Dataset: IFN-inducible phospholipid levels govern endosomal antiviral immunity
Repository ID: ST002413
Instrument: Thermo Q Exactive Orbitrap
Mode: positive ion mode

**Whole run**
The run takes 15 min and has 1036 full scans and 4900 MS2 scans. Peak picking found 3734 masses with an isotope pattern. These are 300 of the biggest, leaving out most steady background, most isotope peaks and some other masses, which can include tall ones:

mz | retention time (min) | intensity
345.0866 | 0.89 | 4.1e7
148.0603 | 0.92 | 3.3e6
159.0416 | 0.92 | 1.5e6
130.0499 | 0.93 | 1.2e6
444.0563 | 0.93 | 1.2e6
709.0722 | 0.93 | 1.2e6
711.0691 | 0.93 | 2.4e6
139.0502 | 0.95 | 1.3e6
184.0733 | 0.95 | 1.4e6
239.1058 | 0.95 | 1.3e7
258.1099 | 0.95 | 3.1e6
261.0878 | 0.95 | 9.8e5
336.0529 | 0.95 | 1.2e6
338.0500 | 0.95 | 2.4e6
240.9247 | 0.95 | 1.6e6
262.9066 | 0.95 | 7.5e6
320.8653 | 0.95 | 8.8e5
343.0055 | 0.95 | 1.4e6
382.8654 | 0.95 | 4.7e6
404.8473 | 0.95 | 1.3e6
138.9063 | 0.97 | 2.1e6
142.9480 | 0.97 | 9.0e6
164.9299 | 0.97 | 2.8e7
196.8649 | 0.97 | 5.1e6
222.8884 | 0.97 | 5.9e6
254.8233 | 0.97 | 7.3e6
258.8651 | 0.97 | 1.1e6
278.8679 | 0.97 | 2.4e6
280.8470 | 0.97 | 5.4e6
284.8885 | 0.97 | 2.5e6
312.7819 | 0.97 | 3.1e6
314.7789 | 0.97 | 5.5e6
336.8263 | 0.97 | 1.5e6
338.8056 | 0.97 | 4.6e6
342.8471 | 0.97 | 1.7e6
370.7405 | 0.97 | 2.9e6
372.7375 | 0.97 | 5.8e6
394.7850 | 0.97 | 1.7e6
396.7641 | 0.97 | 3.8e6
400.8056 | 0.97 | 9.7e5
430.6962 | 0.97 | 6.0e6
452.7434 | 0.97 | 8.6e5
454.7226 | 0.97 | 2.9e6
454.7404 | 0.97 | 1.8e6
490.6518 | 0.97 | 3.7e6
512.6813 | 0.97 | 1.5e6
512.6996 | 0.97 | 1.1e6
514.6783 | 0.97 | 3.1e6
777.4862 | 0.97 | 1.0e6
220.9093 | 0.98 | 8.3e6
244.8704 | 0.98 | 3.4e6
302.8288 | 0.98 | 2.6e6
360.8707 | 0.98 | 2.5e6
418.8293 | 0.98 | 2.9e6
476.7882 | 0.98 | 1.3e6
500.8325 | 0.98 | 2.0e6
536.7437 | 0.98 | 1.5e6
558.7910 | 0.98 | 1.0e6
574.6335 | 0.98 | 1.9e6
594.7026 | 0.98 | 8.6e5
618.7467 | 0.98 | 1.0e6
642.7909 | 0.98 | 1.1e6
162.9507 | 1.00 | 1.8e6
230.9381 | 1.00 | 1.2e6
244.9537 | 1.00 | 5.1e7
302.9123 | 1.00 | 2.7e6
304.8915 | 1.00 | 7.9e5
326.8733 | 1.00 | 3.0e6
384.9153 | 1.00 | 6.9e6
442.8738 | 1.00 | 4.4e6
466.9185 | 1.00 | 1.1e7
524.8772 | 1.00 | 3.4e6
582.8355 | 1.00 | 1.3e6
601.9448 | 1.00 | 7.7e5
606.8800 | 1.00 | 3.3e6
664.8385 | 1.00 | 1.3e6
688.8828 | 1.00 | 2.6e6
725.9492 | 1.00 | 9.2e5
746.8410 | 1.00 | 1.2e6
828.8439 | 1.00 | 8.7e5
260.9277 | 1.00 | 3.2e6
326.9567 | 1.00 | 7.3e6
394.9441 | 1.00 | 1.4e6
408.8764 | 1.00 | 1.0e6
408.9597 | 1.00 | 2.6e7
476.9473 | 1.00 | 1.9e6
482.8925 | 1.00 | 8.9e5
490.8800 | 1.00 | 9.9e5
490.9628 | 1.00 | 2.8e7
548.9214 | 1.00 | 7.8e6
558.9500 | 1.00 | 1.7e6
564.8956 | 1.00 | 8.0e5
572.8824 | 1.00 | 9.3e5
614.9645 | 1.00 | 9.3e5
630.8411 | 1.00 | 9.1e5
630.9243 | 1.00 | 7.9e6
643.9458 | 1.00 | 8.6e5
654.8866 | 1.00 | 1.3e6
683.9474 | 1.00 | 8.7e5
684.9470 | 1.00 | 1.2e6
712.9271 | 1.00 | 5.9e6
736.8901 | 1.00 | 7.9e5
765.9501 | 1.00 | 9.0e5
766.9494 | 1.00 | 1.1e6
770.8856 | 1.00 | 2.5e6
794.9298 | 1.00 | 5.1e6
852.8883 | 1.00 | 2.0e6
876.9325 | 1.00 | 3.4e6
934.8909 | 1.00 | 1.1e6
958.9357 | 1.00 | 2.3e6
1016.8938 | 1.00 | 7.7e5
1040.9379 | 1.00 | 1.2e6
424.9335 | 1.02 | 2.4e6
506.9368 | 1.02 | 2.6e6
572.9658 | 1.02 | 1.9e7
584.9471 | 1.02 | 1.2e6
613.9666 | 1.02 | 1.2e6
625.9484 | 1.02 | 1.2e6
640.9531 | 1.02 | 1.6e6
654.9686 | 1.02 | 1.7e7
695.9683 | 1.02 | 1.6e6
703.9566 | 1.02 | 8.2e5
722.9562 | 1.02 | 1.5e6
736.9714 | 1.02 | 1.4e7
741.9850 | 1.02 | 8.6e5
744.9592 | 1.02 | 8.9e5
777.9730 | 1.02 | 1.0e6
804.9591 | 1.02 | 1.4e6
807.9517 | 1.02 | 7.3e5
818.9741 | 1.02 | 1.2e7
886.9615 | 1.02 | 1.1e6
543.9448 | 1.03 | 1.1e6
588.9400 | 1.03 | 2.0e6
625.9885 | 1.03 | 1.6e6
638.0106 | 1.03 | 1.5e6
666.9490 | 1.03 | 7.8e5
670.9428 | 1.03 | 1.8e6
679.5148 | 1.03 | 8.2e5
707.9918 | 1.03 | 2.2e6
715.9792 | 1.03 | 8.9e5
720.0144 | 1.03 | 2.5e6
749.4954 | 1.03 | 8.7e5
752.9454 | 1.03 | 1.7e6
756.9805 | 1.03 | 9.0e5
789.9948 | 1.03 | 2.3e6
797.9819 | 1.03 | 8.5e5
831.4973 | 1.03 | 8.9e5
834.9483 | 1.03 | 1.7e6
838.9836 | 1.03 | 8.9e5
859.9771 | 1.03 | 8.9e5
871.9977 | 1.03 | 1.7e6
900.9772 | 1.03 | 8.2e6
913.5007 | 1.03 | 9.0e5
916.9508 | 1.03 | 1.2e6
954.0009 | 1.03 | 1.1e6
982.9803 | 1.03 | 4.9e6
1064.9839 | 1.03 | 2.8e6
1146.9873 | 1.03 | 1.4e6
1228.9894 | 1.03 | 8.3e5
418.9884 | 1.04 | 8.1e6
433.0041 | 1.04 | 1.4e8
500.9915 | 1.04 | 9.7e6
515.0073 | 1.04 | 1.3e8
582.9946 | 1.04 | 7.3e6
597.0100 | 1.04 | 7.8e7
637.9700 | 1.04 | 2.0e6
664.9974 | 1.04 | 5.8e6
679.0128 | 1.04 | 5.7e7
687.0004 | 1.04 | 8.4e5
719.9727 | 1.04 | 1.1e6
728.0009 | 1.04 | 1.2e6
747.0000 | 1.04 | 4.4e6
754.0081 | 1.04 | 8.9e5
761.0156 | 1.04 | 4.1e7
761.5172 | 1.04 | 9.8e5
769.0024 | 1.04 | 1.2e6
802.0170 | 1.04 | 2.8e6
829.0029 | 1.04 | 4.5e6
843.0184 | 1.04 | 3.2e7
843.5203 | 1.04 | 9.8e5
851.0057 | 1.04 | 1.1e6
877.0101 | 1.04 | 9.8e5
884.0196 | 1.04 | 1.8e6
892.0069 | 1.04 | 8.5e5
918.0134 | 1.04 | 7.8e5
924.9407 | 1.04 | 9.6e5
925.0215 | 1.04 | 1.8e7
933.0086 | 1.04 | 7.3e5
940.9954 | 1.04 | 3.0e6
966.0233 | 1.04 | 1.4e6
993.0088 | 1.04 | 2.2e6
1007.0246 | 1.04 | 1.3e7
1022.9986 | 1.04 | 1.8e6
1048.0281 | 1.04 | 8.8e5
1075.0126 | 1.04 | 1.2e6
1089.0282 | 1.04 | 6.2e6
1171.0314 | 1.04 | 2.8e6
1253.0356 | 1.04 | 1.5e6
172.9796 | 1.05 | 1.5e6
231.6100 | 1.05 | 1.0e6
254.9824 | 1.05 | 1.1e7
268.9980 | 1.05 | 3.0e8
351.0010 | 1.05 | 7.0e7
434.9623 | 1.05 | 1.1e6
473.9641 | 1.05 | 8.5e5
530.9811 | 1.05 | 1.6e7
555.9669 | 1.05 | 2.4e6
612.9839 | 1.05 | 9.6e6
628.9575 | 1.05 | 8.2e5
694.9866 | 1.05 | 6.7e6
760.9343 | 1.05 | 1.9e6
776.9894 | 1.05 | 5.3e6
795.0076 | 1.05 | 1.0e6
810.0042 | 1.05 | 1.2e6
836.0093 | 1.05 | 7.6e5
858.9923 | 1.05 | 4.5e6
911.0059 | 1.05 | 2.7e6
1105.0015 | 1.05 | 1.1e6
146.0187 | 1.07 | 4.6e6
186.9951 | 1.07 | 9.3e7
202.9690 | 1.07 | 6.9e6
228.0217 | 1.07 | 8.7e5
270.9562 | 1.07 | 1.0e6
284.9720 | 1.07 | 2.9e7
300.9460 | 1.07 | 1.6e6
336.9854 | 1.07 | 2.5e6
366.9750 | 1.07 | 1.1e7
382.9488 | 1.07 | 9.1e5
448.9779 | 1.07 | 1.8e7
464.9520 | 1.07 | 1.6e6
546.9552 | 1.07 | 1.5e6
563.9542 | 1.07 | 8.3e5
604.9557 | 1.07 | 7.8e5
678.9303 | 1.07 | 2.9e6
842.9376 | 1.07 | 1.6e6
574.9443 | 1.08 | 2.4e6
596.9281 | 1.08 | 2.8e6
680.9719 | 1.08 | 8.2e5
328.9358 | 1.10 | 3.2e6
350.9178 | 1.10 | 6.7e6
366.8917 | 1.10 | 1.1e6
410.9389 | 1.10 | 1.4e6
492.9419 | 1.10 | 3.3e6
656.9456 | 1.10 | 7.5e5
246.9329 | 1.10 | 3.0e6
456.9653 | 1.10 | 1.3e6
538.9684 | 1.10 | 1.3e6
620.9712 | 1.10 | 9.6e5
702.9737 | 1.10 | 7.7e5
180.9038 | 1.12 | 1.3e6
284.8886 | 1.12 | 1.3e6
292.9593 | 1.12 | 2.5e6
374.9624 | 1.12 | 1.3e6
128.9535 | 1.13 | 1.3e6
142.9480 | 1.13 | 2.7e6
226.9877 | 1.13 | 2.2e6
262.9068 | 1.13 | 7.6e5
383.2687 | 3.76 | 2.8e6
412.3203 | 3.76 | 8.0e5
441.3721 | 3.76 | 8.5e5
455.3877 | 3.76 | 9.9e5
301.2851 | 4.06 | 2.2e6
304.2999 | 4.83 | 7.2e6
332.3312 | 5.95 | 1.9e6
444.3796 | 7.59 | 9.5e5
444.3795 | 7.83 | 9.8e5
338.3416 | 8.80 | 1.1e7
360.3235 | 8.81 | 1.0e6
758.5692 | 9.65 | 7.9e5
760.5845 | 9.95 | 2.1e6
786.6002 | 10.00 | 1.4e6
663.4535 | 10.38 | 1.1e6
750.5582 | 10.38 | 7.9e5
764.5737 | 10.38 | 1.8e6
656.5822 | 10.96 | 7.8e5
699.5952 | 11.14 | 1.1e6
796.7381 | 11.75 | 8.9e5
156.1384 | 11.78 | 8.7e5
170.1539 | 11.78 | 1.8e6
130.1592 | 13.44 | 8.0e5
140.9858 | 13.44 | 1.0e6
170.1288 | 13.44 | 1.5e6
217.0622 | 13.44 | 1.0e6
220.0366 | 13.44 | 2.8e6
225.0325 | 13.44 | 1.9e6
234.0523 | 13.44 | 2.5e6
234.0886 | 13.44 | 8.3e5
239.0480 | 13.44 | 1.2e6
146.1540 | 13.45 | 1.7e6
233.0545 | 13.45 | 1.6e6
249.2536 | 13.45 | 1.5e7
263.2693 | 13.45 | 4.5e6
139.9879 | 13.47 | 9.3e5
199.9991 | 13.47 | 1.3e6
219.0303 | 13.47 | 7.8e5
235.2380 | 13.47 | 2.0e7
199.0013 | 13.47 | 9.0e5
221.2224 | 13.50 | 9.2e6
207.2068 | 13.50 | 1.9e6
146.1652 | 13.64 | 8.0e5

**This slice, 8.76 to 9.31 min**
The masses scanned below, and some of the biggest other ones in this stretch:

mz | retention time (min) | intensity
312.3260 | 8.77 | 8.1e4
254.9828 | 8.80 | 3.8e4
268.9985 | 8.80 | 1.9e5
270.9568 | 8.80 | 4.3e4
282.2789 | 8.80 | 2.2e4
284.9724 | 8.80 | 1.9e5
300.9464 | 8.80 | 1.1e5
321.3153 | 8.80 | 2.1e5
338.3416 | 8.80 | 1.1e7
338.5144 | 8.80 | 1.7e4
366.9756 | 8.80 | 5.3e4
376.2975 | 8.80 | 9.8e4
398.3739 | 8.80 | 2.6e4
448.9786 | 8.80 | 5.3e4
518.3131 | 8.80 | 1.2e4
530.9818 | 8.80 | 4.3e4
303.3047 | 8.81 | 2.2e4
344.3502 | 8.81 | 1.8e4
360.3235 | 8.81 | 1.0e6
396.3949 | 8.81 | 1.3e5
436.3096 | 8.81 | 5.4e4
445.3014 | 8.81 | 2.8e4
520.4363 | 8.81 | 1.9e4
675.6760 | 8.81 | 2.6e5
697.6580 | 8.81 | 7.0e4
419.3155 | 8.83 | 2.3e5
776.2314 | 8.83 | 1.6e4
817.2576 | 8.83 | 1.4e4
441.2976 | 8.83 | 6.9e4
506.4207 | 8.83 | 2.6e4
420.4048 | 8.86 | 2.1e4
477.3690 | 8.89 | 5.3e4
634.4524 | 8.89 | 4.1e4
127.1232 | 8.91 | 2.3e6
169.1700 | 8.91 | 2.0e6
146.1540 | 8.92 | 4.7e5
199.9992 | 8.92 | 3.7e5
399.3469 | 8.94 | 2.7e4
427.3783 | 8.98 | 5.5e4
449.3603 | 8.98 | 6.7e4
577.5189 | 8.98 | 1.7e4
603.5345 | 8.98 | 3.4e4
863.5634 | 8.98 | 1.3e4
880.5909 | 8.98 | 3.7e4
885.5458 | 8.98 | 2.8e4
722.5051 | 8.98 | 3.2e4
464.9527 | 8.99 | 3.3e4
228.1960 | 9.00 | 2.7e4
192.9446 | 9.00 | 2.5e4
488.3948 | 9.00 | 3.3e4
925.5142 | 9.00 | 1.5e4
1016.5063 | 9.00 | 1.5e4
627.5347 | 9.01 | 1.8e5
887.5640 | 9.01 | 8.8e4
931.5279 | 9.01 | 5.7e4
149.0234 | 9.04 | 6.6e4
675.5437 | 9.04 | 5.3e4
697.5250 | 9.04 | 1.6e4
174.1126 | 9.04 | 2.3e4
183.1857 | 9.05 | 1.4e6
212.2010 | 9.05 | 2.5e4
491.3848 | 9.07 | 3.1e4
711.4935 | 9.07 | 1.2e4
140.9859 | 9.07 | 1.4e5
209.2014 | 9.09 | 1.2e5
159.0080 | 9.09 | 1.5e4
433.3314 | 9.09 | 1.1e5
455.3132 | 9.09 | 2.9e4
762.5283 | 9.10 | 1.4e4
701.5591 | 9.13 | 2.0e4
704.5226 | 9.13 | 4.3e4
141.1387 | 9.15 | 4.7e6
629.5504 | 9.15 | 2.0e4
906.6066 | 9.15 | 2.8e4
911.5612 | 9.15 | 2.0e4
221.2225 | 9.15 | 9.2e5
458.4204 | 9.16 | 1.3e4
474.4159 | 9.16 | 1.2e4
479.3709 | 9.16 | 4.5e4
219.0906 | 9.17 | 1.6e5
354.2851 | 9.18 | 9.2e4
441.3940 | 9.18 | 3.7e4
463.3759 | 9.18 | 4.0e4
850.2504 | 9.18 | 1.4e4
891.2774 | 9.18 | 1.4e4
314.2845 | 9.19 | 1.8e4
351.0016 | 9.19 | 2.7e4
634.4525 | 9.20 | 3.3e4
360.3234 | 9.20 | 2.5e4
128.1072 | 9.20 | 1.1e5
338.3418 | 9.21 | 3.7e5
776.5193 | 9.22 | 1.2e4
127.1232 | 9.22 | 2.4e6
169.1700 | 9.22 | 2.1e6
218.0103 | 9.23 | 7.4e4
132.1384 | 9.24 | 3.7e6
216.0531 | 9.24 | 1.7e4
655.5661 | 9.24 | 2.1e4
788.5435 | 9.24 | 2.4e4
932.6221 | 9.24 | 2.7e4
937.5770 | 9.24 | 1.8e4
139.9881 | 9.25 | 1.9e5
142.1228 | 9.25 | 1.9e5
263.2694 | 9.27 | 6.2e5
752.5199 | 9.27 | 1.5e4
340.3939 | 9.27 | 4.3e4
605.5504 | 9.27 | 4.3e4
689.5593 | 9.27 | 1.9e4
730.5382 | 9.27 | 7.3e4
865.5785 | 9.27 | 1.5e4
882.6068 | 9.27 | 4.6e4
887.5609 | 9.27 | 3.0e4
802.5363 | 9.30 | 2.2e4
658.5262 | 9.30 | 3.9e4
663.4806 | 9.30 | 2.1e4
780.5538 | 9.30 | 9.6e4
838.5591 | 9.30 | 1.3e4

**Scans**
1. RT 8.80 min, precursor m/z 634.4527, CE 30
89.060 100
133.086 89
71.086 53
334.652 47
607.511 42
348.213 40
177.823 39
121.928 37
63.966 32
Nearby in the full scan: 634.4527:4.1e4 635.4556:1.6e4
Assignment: Tentatively Nonoxynol-9, CCCCCCCCCc1ccc(OCCOCCOCCOCCOCCOCCOCCOCCOCCO)cc1 (C33H60O10, [M+NH4]+). Confidence 0.69.
Structure candidates for C33H60O10 [M+NH4]+, most likely first:
- Nonoxynol-9, CCCCCCCCCc1ccc(OCCOCCOCCOCCOCCOCCOCCOCCOCCO)cc1, p=69%
- not listed, p=31%
Assigned peaks:
- 71.086 C5H11+
- 89.060 C4H9O2+
- 133.086 C6H13O3+

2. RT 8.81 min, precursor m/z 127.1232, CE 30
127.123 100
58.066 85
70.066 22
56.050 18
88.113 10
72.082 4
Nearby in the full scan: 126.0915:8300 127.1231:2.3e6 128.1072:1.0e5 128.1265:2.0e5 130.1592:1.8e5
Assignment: Likely formula C7H14N2 ([M+H]+, ion C7H15N2+). Confidence 0.71.
Assigned peaks:
- 56.050 C3H6N+ loss of C4H9N
- 58.066 C3H8N+ loss of C4H7N
- 70.066 C4H8N+ loss of C3H7N
- 72.082 C4H10N+ loss of C3H5N
- 88.113 C5H14N+ loss of C2HN
- 127.123 C7H15N2+ precursor

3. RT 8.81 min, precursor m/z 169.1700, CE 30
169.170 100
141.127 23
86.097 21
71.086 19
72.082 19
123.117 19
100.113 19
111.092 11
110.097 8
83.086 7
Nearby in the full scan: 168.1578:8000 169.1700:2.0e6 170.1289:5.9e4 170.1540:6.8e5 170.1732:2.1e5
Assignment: Ion formula probably C10H21N2+. Confidence 0.56.
Assigned peaks:
- 71.086 C5H11+ loss of C5H10N2
- 72.082 C4H10N+ loss of C6H11N
- 83.086 C6H11+ loss of C4H10N2
- 86.097 C5H12N+ loss of C5H9N
- 100.113 C6H14N+ loss of C4H7N
- 110.097 C7H12N+ loss of C3H9N
- 111.092 C6H11N2+ loss of C4H10
- 123.117 C9H15+ loss of CH6N2
- 169.170 C10H21N2+ precursor

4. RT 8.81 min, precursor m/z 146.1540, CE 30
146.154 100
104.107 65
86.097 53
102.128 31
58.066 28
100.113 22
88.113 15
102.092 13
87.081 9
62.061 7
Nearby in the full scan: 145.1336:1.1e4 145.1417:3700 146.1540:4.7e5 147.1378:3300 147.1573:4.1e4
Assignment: Ion formula C8H20NO+; adduct and structure open. Confidence 0.93. Likely class: Organonitrogen compounds.
Assigned peaks:
- 58.066 C3H8N+ loss of C5H12O
- 62.061 C2H8NO+ loss of C6H12
- 86.097 C5H12N+ loss of C3H8O
- 87.081 C5H11O+ loss of C3H9N
- 88.113 C5H14N+ loss of C3H6O
- 100.113 C6H14N+ loss of C2H6O
- 102.092 C5H12NO+ loss of C3H8
- 102.128 C6H16N+ loss of C2H4O
- 104.107 C5H14NO+ loss of C3H6
- 146.154 C8H20NO+ precursor

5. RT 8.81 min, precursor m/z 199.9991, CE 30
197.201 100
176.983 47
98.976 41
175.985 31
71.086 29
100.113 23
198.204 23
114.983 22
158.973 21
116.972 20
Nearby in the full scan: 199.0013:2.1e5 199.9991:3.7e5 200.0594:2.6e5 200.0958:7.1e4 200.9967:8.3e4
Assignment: Unknown. The spectrum may be mixed.

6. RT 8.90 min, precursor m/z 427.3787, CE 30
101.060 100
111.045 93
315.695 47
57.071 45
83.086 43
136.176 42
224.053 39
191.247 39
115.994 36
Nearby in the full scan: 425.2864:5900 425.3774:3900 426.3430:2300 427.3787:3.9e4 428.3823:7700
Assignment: Ion formula probably C26H51O4+. Confidence 0.73. Likely class: Fatty Acyls.
Structure candidates for C26H50O4 [M+H]+, most likely first:
- bis(8-methylnonyl) hexanedioate, CC(C)CCCCCCCOC(=O)CCCCC(=O)OCCCCCCCC(C)C, p=46%
- didecyl hexanedioate, CCCCCCCCCCOC(=O)CCCCC(=O)OCCCCCCCCCC, p=3%
- not listed, p=51%
Assigned peaks:
- 57.071 C4H9+
- 83.086 C6H11+
- 101.060 C5H9O2+
- 111.045 C6H7O2+

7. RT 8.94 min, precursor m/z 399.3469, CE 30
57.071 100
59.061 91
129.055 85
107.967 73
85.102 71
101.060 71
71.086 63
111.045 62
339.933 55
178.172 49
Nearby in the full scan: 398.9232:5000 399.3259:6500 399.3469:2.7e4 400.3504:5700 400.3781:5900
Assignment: Likely formula C24H46O4 ([M+H]+, ion C24H47O4+). Confidence 0.72. Likely class: Fatty Acyls.
Structure candidates for C24H46O4 [M+H]+, most likely first:
- bis(7-methyloctyl) 3-methylpentanedioate, CC(C)CCCCCCOC(=O)CC(C)CC(=O)OCCCCCCC(C)C, p=5%
- Dilauroyl peroxide, CCCCCCCCCCCC(=O)OOC(=O)CCCCCCCCCCC, p=5%
- bis(7-methyloctyl) hexanedioate, CC(C)CCCCCCOC(=O)CCCCC(=O)OCCCCCCC(C)C, p=4%
- not listed, p=86%
Assigned peaks:
- 57.071 C4H9+
- 71.086 C5H11+
- 85.102 C6H13+
- 101.060 C5H9O2+
- 111.045 C6H7O2+
- 129.055 C6H9O3+

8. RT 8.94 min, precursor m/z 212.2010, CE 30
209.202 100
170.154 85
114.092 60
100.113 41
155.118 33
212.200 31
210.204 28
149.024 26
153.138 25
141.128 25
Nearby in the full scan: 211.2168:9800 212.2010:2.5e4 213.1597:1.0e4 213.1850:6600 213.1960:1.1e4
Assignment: Likely formula C13H25NO ([M+H]+, ion C13H26NO+). Some main peaks are unassigned, so the spectrum may be mixed.

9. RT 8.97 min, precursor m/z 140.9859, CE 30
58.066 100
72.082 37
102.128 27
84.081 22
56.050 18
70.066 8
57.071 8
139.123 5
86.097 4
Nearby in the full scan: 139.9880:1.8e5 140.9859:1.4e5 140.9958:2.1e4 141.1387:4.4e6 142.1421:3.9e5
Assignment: Unknown. The spectrum may be mixed.

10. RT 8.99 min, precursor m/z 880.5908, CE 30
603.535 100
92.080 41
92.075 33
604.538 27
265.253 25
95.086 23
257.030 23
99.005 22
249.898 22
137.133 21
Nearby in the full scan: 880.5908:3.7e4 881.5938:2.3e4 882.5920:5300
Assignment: [M+NH4]+ of PI 36:2, C45H83O13P (rule-based lipid annotation).
Assigned peaks:
- 95.086 C7H11+
- 137.133 C10H17+
- 257.030 C10H9O8+
- 265.253 C18H33O+

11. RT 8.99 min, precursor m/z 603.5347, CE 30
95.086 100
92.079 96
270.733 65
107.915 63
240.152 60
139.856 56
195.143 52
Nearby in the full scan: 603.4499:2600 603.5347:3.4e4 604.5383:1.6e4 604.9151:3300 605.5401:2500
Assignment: Ion formula probably C39H71O4+. Some main peaks are unassigned, so the spectrum may be mixed.

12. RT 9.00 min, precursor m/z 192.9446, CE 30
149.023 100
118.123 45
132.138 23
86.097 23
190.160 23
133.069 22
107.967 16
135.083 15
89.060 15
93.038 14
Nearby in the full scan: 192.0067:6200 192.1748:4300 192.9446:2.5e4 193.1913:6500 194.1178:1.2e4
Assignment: Not annotated.

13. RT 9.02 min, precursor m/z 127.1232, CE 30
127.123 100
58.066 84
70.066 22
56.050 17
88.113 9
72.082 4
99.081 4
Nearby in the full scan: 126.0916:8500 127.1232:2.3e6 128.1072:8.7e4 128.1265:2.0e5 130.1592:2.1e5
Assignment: Likely formula C7H14N2 ([M+H]+, ion C7H15N2+). Confidence 0.71.
Assigned peaks:
- 56.050 C3H6N+ loss of C4H9N
- 58.066 C3H8N+ loss of C4H7N
- 70.066 C4H8N+ loss of C3H7N
- 72.082 C4H10N+ loss of C3H5N
- 88.113 C5H14N+ loss of C2HN
- 127.123 C7H15N2+ precursor

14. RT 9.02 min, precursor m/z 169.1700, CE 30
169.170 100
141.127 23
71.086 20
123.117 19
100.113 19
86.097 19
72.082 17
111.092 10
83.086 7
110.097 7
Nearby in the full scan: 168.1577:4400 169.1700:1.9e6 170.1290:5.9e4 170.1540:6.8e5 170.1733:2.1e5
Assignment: Ion formula probably C10H21N2+. Confidence 0.56.
Assigned peaks:
- 71.086 C5H11+ loss of C5H10N2
- 72.082 C4H10N+ loss of C6H11N
- 83.086 C6H11+ loss of C4H10N2
- 86.097 C5H12N+ loss of C5H9N
- 100.113 C6H14N+ loss of C4H7N
- 110.097 C7H12N+ loss of C3H9N
- 111.092 C6H11N2+ loss of C4H10
- 123.117 C9H15+ loss of CH6N2
- 169.170 C10H21N2+ precursor

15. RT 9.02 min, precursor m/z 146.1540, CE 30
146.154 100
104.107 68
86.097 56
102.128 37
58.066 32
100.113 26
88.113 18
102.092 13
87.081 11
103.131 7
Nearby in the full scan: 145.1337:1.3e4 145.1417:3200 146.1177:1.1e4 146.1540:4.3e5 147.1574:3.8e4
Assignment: Ion formula C8H20NO+; adduct and structure open. Confidence 0.93. Likely class: Organonitrogen compounds.
Assigned peaks:
- 58.066 C3H8N+ loss of C5H12O
- 86.097 C5H12N+ loss of C3H8O
- 87.081 C5H11O+ loss of C3H9N
- 88.113 C5H14N+ loss of C3H6O
- 100.113 C6H14N+ loss of C2H6O
- 102.092 C5H12NO+ loss of C3H8
- 102.128 C6H16N+ loss of C2H4O
- 104.107 C5H14NO+ loss of C3H6
- 146.154 C8H20NO+ precursor

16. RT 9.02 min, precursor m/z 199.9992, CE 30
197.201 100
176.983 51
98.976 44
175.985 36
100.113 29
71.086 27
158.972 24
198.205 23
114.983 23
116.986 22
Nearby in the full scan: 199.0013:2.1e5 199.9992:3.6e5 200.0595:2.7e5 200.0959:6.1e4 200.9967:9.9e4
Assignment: Unknown. The spectrum may be mixed.

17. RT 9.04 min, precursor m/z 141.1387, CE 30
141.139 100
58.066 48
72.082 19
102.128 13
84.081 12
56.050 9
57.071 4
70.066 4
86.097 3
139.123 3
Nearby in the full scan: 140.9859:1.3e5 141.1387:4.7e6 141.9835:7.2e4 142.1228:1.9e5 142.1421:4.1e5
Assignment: Likely formula C8H16N2 ([M+H]+, ion C8H17N2+). Confidence 0.72.
Assigned peaks:
- 56.050 C3H6N+ loss of C5H11N
- 57.071 C4H9+ loss of C4H8N2
- 58.066 C3H8N+ loss of C5H9N
- 70.066 C4H8N+ loss of C4H9N
- 72.082 C4H10N+ loss of C4H7N
- 84.081 C5H10N+ loss of C3H7N
- 86.097 C5H12N+ loss of C3H5N
- 102.128 C6H16N+ loss of C2HN
- 141.139 C8H17N2+ precursor

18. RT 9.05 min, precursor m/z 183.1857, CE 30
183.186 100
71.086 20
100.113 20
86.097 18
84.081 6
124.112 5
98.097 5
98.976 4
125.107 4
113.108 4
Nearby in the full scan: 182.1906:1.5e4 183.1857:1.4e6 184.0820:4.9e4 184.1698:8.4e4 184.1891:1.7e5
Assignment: Ion formula C11H23N2+; adduct and structure open. Confidence 0.99.
Assigned peaks:
- 71.086 C5H11+
- 84.081 C5H10N+ loss of C6H13N
- 86.097 C5H12N+ loss of C6H11N
- 98.097 C6H12N+ loss of C5H11N
- 100.113 C6H14N+ loss of C5H9N
- 113.108 C6H13N2+ loss of C5H10
- 124.112 C8H14N+ loss of C3H9N
- 125.107 C7H13N2+ loss of C4H10
- 183.186 C11H23N2+ precursor

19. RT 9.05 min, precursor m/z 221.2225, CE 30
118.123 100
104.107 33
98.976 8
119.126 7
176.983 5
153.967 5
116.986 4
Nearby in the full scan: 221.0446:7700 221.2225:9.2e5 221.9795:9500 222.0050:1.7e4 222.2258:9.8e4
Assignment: Fragments with one fitting formula: 118.123 C6H16NO+, 104.107 C5H14NO+.

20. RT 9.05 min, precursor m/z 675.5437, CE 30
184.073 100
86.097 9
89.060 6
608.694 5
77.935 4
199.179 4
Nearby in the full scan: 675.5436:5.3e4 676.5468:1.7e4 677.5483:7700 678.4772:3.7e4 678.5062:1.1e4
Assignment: Level 3: SM 32:1;O2 | C37H75N2O6P | [M+H]+. Sum composition; the individual chains are not resolved.
Assigned peaks:
- 86.097 C5H12N+
- 184.073 C5H15NO4P+

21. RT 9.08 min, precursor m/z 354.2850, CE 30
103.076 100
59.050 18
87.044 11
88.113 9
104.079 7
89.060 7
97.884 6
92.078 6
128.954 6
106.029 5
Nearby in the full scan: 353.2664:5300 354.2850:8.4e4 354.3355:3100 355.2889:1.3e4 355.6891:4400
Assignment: Likely formula C17H36O6 ([M+NH4]+, ion C17H40NO6+). Confidence 0.88. Likely class: Organooxygen compounds. This scan alone may not settle the call.
Structure candidates for C17H36O6 [M+NH4]+, most likely first:
- CCCCOCCOCCOCOCCOCCOCCCC, p=38%
- not listed, p=62%
Assigned peaks:
- 59.050 C3H7O+
- 87.044 C4H7O2+
- 89.060 C4H9O2+
- 103.076 C5H11O2+

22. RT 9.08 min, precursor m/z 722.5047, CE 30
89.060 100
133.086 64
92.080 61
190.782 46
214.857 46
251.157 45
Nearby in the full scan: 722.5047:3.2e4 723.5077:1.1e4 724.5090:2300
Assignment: Ion formula probably C37H72NO12+. Some main peaks are unassigned, so the spectrum may be mixed.

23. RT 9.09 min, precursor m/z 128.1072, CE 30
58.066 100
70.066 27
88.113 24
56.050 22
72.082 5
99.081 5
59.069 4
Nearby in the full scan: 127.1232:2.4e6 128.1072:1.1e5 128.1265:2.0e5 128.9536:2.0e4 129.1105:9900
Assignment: Likely formula C7H13NO ([M+H]+, ion C7H14NO+). Confidence 0.86. The spectrum may be mixed.
Assigned peaks:
- 56.050 C3H6N+ loss of C4H8O
- 58.066 C3H8N+ loss of C4H6O
- 70.066 C4H8N+ loss of C3H6O
- 72.082 C4H10N+ loss of C3H4O
- 99.081 C6H11O+ loss of CH3N

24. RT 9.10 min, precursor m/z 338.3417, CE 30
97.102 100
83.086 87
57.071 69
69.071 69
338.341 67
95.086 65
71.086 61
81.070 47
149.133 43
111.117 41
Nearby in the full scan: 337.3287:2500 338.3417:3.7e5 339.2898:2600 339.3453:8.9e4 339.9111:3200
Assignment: Fragments with one fitting formula: 111.117 C8H15+, 97.102 C7H13+, 95.086 C7H11+, 83.086 C6H11+, 81.070 C6H9+.

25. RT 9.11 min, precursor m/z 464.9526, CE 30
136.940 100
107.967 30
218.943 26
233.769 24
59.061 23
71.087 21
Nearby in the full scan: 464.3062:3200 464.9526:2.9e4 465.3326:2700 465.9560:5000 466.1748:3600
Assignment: Reads as inorganic or metal-containing ion. Confidence 0.65.

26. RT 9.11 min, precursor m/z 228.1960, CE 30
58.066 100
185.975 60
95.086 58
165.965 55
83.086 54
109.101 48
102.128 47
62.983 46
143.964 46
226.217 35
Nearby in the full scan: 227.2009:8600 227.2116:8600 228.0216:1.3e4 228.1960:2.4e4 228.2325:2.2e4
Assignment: Ion formula C13H26NO2+; adduct and structure open. Confidence 0.96.
Assigned peaks:
- 58.066 C3H8N+
- 83.086 C6H11+
- 95.086 C7H11+
- 102.128 C6H16N+
- 109.101 C8H13+

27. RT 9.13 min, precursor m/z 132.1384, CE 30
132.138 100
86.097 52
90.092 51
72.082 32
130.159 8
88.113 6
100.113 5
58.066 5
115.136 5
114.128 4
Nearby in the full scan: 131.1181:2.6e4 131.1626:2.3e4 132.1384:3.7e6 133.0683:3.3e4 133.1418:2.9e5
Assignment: Ion formula C7H18NO+; adduct and structure open. Confidence 1.00. Likely class: Organonitrogen compounds.
Assigned peaks:
- 58.066 C3H8N+ loss of C4H10O
- 72.082 C4H10N+ loss of C3H8O
- 86.097 C5H12N+ loss of C2H6O
- 88.113 C5H14N+ loss of C2H4O
- 90.092 C4H12NO+ loss of C3H6
- 100.113 C6H14N+ loss of CH4O
- 114.128 C7H16N+ loss of H2O
- 132.138 C7H18NO+ precursor

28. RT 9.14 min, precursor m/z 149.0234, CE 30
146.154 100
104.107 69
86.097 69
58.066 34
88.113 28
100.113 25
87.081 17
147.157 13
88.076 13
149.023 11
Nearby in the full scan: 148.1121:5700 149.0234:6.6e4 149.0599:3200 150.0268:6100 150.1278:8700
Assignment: No confident match or formula.

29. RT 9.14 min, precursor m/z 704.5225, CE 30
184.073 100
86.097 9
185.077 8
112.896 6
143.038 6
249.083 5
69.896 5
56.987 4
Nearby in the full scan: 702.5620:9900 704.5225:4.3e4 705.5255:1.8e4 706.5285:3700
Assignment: phosphatidylcholine; PC 30:1; C38H74NO8P; [M+H]+.
Assigned peaks:
- 86.097 C5H12N+
- 184.073 C5H15NO4P+

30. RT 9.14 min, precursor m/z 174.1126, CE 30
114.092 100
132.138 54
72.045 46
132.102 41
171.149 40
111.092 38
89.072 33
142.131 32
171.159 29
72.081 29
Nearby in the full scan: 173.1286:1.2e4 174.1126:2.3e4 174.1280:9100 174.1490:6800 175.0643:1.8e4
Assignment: Likely formula C8H15NO3 ([M+H]+, ion C8H16NO3+).

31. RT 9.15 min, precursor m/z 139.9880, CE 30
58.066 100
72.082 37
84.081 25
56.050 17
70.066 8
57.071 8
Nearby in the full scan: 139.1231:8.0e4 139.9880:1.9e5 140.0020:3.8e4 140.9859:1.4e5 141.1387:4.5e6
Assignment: Unknown.

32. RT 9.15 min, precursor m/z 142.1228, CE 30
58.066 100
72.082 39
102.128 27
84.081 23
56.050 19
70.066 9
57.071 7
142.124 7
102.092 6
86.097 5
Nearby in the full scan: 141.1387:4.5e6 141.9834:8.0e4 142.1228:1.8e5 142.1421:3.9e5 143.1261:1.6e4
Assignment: Likely formula C8H15NO ([M+H]+, ion C8H16NO+). Confidence 0.80. The spectrum may be mixed.
Assigned peaks:
- 56.050 C3H6N+ loss of C5H10O
- 57.071 C4H9+ loss of C4H7NO
- 58.066 C3H8N+ loss of C5H8O
- 70.066 C4H8N+ loss of C4H8O
- 72.082 C4H10N+ loss of C4H6O
- 84.081 C5H10N+ loss of C3H6O
- 86.097 C5H12N+ loss of C3H4O
- 102.092 C5H12NO+ loss of C3H4
- 142.124 C8H16NO+ precursor

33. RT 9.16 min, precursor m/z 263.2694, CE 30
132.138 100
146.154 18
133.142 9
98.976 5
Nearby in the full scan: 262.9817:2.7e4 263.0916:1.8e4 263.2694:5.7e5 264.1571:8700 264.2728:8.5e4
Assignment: Likely formula C7H17NO ([2M+H]+, ion C14H35N2O2+). Confidence 0.73. Likely class: Organonitrogen compounds. This ion alone may not settle the call.
Assigned peaks:
- 132.138 C7H18NO+
- 146.154 C8H20NO+

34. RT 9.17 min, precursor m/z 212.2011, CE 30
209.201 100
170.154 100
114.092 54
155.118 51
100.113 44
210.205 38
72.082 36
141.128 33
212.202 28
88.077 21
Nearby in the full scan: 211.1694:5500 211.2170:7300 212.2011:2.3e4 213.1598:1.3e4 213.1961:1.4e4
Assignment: Likely formula C13H25NO ([M+H]+, ion C13H26NO+).

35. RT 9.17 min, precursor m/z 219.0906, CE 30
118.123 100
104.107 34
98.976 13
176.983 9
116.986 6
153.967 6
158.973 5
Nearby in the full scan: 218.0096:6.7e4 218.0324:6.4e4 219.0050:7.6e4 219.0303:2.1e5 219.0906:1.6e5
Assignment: Fragments with one fitting formula: 118.123 C6H16NO+, 104.107 C5H14NO+. The spectrum may be mixed.

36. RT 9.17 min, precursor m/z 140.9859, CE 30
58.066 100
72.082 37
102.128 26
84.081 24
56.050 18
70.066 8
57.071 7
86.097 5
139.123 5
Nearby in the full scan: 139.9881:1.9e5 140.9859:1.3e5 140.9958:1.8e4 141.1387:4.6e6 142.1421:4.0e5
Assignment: Unknown. The spectrum may be mixed.

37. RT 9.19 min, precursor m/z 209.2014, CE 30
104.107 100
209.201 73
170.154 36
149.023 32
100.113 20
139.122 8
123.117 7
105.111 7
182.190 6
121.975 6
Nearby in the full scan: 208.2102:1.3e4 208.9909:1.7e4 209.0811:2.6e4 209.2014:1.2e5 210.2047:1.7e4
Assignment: Ion formula probably C13H25N2+. This spectrum alone may not be enough to confirm it. Some main peaks are unassigned, so the spectrum may be mixed.

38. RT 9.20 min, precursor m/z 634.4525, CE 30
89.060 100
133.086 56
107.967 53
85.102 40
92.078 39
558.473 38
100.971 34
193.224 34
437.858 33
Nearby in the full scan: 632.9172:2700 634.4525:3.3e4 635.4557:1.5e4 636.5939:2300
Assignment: Tentatively Nonoxynol-9, CCCCCCCCCc1ccc(OCCOCCOCCOCCOCCOCCOCCOCCOCCO)cc1 (C33H60O10, [M+NH4]+).

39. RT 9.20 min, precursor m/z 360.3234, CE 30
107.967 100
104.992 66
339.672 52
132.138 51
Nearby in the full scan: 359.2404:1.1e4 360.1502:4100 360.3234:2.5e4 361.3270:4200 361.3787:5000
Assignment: Ion formula C22H43NNaO+; adduct and structure open. This ion alone may not settle the call. Some main peaks are unassigned, so the spectrum may be mixed.

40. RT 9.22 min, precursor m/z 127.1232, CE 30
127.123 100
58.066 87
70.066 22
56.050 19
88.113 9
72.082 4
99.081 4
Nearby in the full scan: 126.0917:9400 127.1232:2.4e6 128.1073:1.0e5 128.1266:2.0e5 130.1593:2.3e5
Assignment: Likely formula C7H14N2 ([M+H]+, ion C7H15N2+). Confidence 0.71.
Assigned peaks:
- 56.050 C3H6N+ loss of C4H9N
- 58.066 C3H8N+ loss of C4H7N
- 70.066 C4H8N+ loss of C3H7N
- 72.082 C4H10N+ loss of C3H5N
- 88.113 C5H14N+ loss of C2HN
- 127.123 C7H15N2+ precursor

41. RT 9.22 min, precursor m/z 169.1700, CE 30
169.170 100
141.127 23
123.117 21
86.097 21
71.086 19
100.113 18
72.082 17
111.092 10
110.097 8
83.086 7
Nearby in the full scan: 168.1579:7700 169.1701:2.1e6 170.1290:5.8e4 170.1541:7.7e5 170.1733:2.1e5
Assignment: Ion formula probably C10H21N2+. Confidence 0.56.
Assigned peaks:
- 71.086 C5H11+ loss of C5H10N2
- 72.082 C4H10N+ loss of C6H11N
- 83.086 C6H11+ loss of C4H10N2
- 86.097 C5H12N+ loss of C5H9N
- 100.113 C6H14N+ loss of C4H7N
- 110.097 C7H12N+ loss of C3H9N
- 111.092 C6H11N2+ loss of C4H10
- 123.117 C9H15+ loss of CH6N2
- 169.170 C10H21N2+ precursor

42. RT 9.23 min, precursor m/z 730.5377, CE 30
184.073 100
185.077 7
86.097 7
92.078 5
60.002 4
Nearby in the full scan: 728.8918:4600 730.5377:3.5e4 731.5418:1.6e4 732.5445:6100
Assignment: Level 3: PC 32:2 | C40H76NO8P | [M+H]+.
Assigned peaks:
- 86.097 C5H12N+
- 184.073 C5H15NO4P+

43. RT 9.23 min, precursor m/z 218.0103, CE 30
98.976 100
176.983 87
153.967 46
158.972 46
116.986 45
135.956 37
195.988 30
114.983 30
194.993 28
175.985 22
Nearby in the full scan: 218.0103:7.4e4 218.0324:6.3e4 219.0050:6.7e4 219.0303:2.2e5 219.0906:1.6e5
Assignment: Reads as inorganic or metal-containing ion. Confidence 0.80. The spectrum may be mixed.

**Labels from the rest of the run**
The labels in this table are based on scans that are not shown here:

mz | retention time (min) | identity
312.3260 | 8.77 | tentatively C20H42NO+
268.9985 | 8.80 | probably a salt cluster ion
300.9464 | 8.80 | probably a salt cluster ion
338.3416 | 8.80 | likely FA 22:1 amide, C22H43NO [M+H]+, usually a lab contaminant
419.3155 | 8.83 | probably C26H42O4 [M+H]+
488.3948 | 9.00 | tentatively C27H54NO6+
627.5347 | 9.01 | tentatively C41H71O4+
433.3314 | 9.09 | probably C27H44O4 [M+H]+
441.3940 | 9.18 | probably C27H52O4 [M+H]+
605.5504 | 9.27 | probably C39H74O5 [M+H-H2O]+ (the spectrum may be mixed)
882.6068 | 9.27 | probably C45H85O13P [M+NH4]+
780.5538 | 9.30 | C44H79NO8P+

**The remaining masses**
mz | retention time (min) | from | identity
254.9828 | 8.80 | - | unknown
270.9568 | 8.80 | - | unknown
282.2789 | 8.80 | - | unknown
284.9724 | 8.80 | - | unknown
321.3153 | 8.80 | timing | probably [M+H-NH3]+ of the molecule that gives 338.3416 (likely FA 22:1 amide), usually a lab contaminant
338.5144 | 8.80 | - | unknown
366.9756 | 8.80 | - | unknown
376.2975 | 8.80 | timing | probably [M+K]+ of the molecule that gives 338.3416 (likely FA 22:1 amide), usually a lab contaminant
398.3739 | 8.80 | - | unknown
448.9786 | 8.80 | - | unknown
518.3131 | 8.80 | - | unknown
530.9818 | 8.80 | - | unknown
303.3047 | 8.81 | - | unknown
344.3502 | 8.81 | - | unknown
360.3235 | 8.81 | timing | probably [M+Na]+ of the molecule that gives 338.3416 (likely FA 22:1 amide), usually a lab contaminant
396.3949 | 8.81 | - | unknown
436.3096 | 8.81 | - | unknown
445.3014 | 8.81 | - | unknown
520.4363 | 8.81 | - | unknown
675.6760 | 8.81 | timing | probably [2M+H]+ of the molecule that gives 338.3416 (likely FA 22:1 amide), usually a lab contaminant
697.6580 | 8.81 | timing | probably [2M+Na]+ of the molecule that gives 338.3416 (likely FA 22:1 amide), usually a lab contaminant
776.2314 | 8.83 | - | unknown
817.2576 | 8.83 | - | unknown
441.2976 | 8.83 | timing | probably [M+Na]+ of the molecule that gives 419.3155 (C26H42O4)
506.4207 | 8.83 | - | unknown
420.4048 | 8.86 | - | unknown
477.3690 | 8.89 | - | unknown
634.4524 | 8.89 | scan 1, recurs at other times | tentatively Nonoxynol-9, C33H60O10 [M+NH4]+, usually a lab contaminant (perhaps background, or a peak's tail)
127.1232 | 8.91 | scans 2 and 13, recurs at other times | probably C7H14N2 [M+H]+ (perhaps background, or a peak's tail)
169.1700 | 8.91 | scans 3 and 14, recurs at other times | tentatively C10H21N2+ (perhaps background, or a peak's tail)
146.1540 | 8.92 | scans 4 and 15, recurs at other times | C8H20NO+ (perhaps background, or a peak's tail)
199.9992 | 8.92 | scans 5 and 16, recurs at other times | unknown (perhaps background, or a peak's tail)
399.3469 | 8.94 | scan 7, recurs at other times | probably C24H46O4 [M+H]+ (perhaps background, or a peak's tail)
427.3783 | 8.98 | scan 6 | tentatively C26H51O4+
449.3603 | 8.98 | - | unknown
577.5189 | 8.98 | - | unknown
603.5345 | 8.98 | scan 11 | tentatively C39H71O4+ (the spectrum may be mixed)
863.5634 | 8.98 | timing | probably [M+H]+ of the molecule that gives 880.5909 (PI 36:2)
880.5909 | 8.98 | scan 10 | PI 36:2, C45H83O13P [M+NH4]+
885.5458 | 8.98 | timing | probably [M+Na]+ of the molecule that gives 880.5909 (PI 36:2)
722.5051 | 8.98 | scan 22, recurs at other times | tentatively C37H72NO12+ (the spectrum may be mixed) (perhaps background, or a peak's tail)
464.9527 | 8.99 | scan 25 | probably an inorganic or metal-containing ion
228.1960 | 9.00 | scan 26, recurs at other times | C13H26NO2+ (perhaps background, or a peak's tail)
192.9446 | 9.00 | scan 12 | unknown
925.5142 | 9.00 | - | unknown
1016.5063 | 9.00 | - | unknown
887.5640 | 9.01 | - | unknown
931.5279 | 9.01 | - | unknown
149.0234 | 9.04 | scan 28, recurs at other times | unknown (perhaps background, or a peak's tail)
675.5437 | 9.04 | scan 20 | SM 32:1;O2, C37H75N2O6P [M+H]+
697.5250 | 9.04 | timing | probably [M+Na]+ of the molecule that gives 675.5437 (SM 32:1;O2)
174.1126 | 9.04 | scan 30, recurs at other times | probably C8H15NO3 [M+H]+ (perhaps background, or a peak's tail)
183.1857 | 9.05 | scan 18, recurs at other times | C11H23N2+ (perhaps background, or a peak's tail)
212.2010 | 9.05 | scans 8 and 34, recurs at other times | probably C13H25NO [M+H]+ (the spectrum may be mixed) (perhaps background, or a peak's tail)
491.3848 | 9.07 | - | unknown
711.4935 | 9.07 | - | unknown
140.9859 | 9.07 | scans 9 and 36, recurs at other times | unknown (perhaps background, or a peak's tail)
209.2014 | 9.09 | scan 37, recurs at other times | tentatively C13H25N2+ (the spectrum may be mixed) (perhaps background, or a peak's tail)
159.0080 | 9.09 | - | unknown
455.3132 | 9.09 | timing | probably [M+Na]+ of the molecule that gives 433.3314 (C27H44O4)
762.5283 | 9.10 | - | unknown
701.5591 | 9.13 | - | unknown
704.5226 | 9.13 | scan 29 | PC 30:1, C38H74NO8P [M+H]+
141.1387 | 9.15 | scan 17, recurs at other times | probably C8H16N2 [M+H]+ (perhaps background, or a peak's tail)
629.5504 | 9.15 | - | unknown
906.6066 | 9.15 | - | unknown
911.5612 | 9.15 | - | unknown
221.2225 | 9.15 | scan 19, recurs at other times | unknown (perhaps background, or a peak's tail)
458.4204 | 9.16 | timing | probably [M+NH4]+ of the molecule that gives 441.3940 (C27H52O4)
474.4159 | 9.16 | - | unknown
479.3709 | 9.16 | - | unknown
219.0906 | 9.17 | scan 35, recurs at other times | unknown (perhaps background, or a peak's tail)
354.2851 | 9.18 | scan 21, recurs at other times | probably C17H36O6 [M+NH4]+ (perhaps background, or a peak's tail)
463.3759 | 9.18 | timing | probably [M+Na]+ of the molecule that gives 441.3940 (C27H52O4)
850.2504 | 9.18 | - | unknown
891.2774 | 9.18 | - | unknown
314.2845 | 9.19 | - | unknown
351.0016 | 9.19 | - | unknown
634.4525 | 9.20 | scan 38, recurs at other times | tentatively Nonoxynol-9, C33H60O10 [M+NH4]+, usually a lab contaminant (perhaps background, or a peak's tail)
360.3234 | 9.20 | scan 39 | probably C22H43NNaO+ (the spectrum may be mixed)
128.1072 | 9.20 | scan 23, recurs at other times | probably C7H13NO [M+H]+ (the spectrum may be mixed) (perhaps background, or a peak's tail)
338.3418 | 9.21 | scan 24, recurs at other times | unknown (perhaps background, or a peak's tail)
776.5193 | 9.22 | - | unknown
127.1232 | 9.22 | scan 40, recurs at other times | probably C7H14N2 [M+H]+ (perhaps background, or a peak's tail)
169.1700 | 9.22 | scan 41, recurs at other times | tentatively C10H21N2+ (perhaps background, or a peak's tail)
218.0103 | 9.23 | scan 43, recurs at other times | probably an inorganic or metal-containing ion (perhaps background, or a peak's tail)
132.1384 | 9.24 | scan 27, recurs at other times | C7H18NO+ (perhaps background, or a peak's tail)
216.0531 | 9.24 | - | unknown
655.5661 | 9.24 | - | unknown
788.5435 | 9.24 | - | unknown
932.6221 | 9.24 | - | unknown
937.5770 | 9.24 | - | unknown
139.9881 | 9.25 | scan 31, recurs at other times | unknown (perhaps background, or a peak's tail)
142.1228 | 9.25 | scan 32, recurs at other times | probably C8H15NO [M+H]+ (the spectrum may be mixed) (perhaps background, or a peak's tail)
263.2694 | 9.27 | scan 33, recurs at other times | probably C7H17NO [2M+H]+ (perhaps background, or a peak's tail)
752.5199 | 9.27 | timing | probably [M+Na]+ of the molecule that gives 730.5382 (PC 32:2)
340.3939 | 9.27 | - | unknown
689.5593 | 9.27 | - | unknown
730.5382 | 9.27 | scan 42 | PC 32:2, C40H76NO8P [M+H]+
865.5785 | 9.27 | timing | probably [M+H]+ of the molecule that gives 882.6068 (C45H85O13P)
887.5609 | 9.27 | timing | probably [M+Na]+ of the molecule that gives 882.6068 (C45H85O13P)
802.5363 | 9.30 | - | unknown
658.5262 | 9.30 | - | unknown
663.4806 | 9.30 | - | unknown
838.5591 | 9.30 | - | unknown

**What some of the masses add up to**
- At 8.80 min, 6 masses probably come from one molecule, likely FA 22:1 amide (C22H43NO), usually a lab contaminant: 338.3416 [M+H]+, 360.3235 [M+Na]+, 376.2975 [M+K]+, 675.6760 [2M+H]+, 697.6580 [2M+Na]+ and 321.3153 [M+H-NH3]+.
- At 8.83 min, 2 masses probably come from one molecule, C26H42O4: 419.3155 [M+H]+ and 441.2976 [M+Na]+.
- At 8.98 min, 3 masses probably come from one molecule, PI 36:2 (C45H83O13P): 880.5909 [M+NH4]+, 863.5634 [M+H]+ and 885.5458 [M+Na]+.
- At 9.04 min, 2 masses probably come from one molecule, SM 32:1;O2 (C37H75N2O6P): 675.5437 [M+H]+ and 697.5250 [M+Na]+.
- At 9.09 min, 2 masses probably come from one molecule, C27H44O4: 433.3314 [M+H]+ and 455.3132 [M+Na]+.
- At 9.18 min, 3 masses probably come from one molecule, C27H52O4: 441.3940 [M+H]+, 463.3759 [M+Na]+ and 458.4204 [M+NH4]+.
- At 9.27 min, 2 masses probably come from one molecule, PC 32:2 (C40H76NO8P): 730.5382 [M+H]+ and 752.5199 [M+Na]+.
- At 9.27 min, 3 masses probably come from one molecule, C45H85O13P: 882.6068 [M+NH4]+, 865.5785 [M+H]+ and 887.5609 [M+Na]+.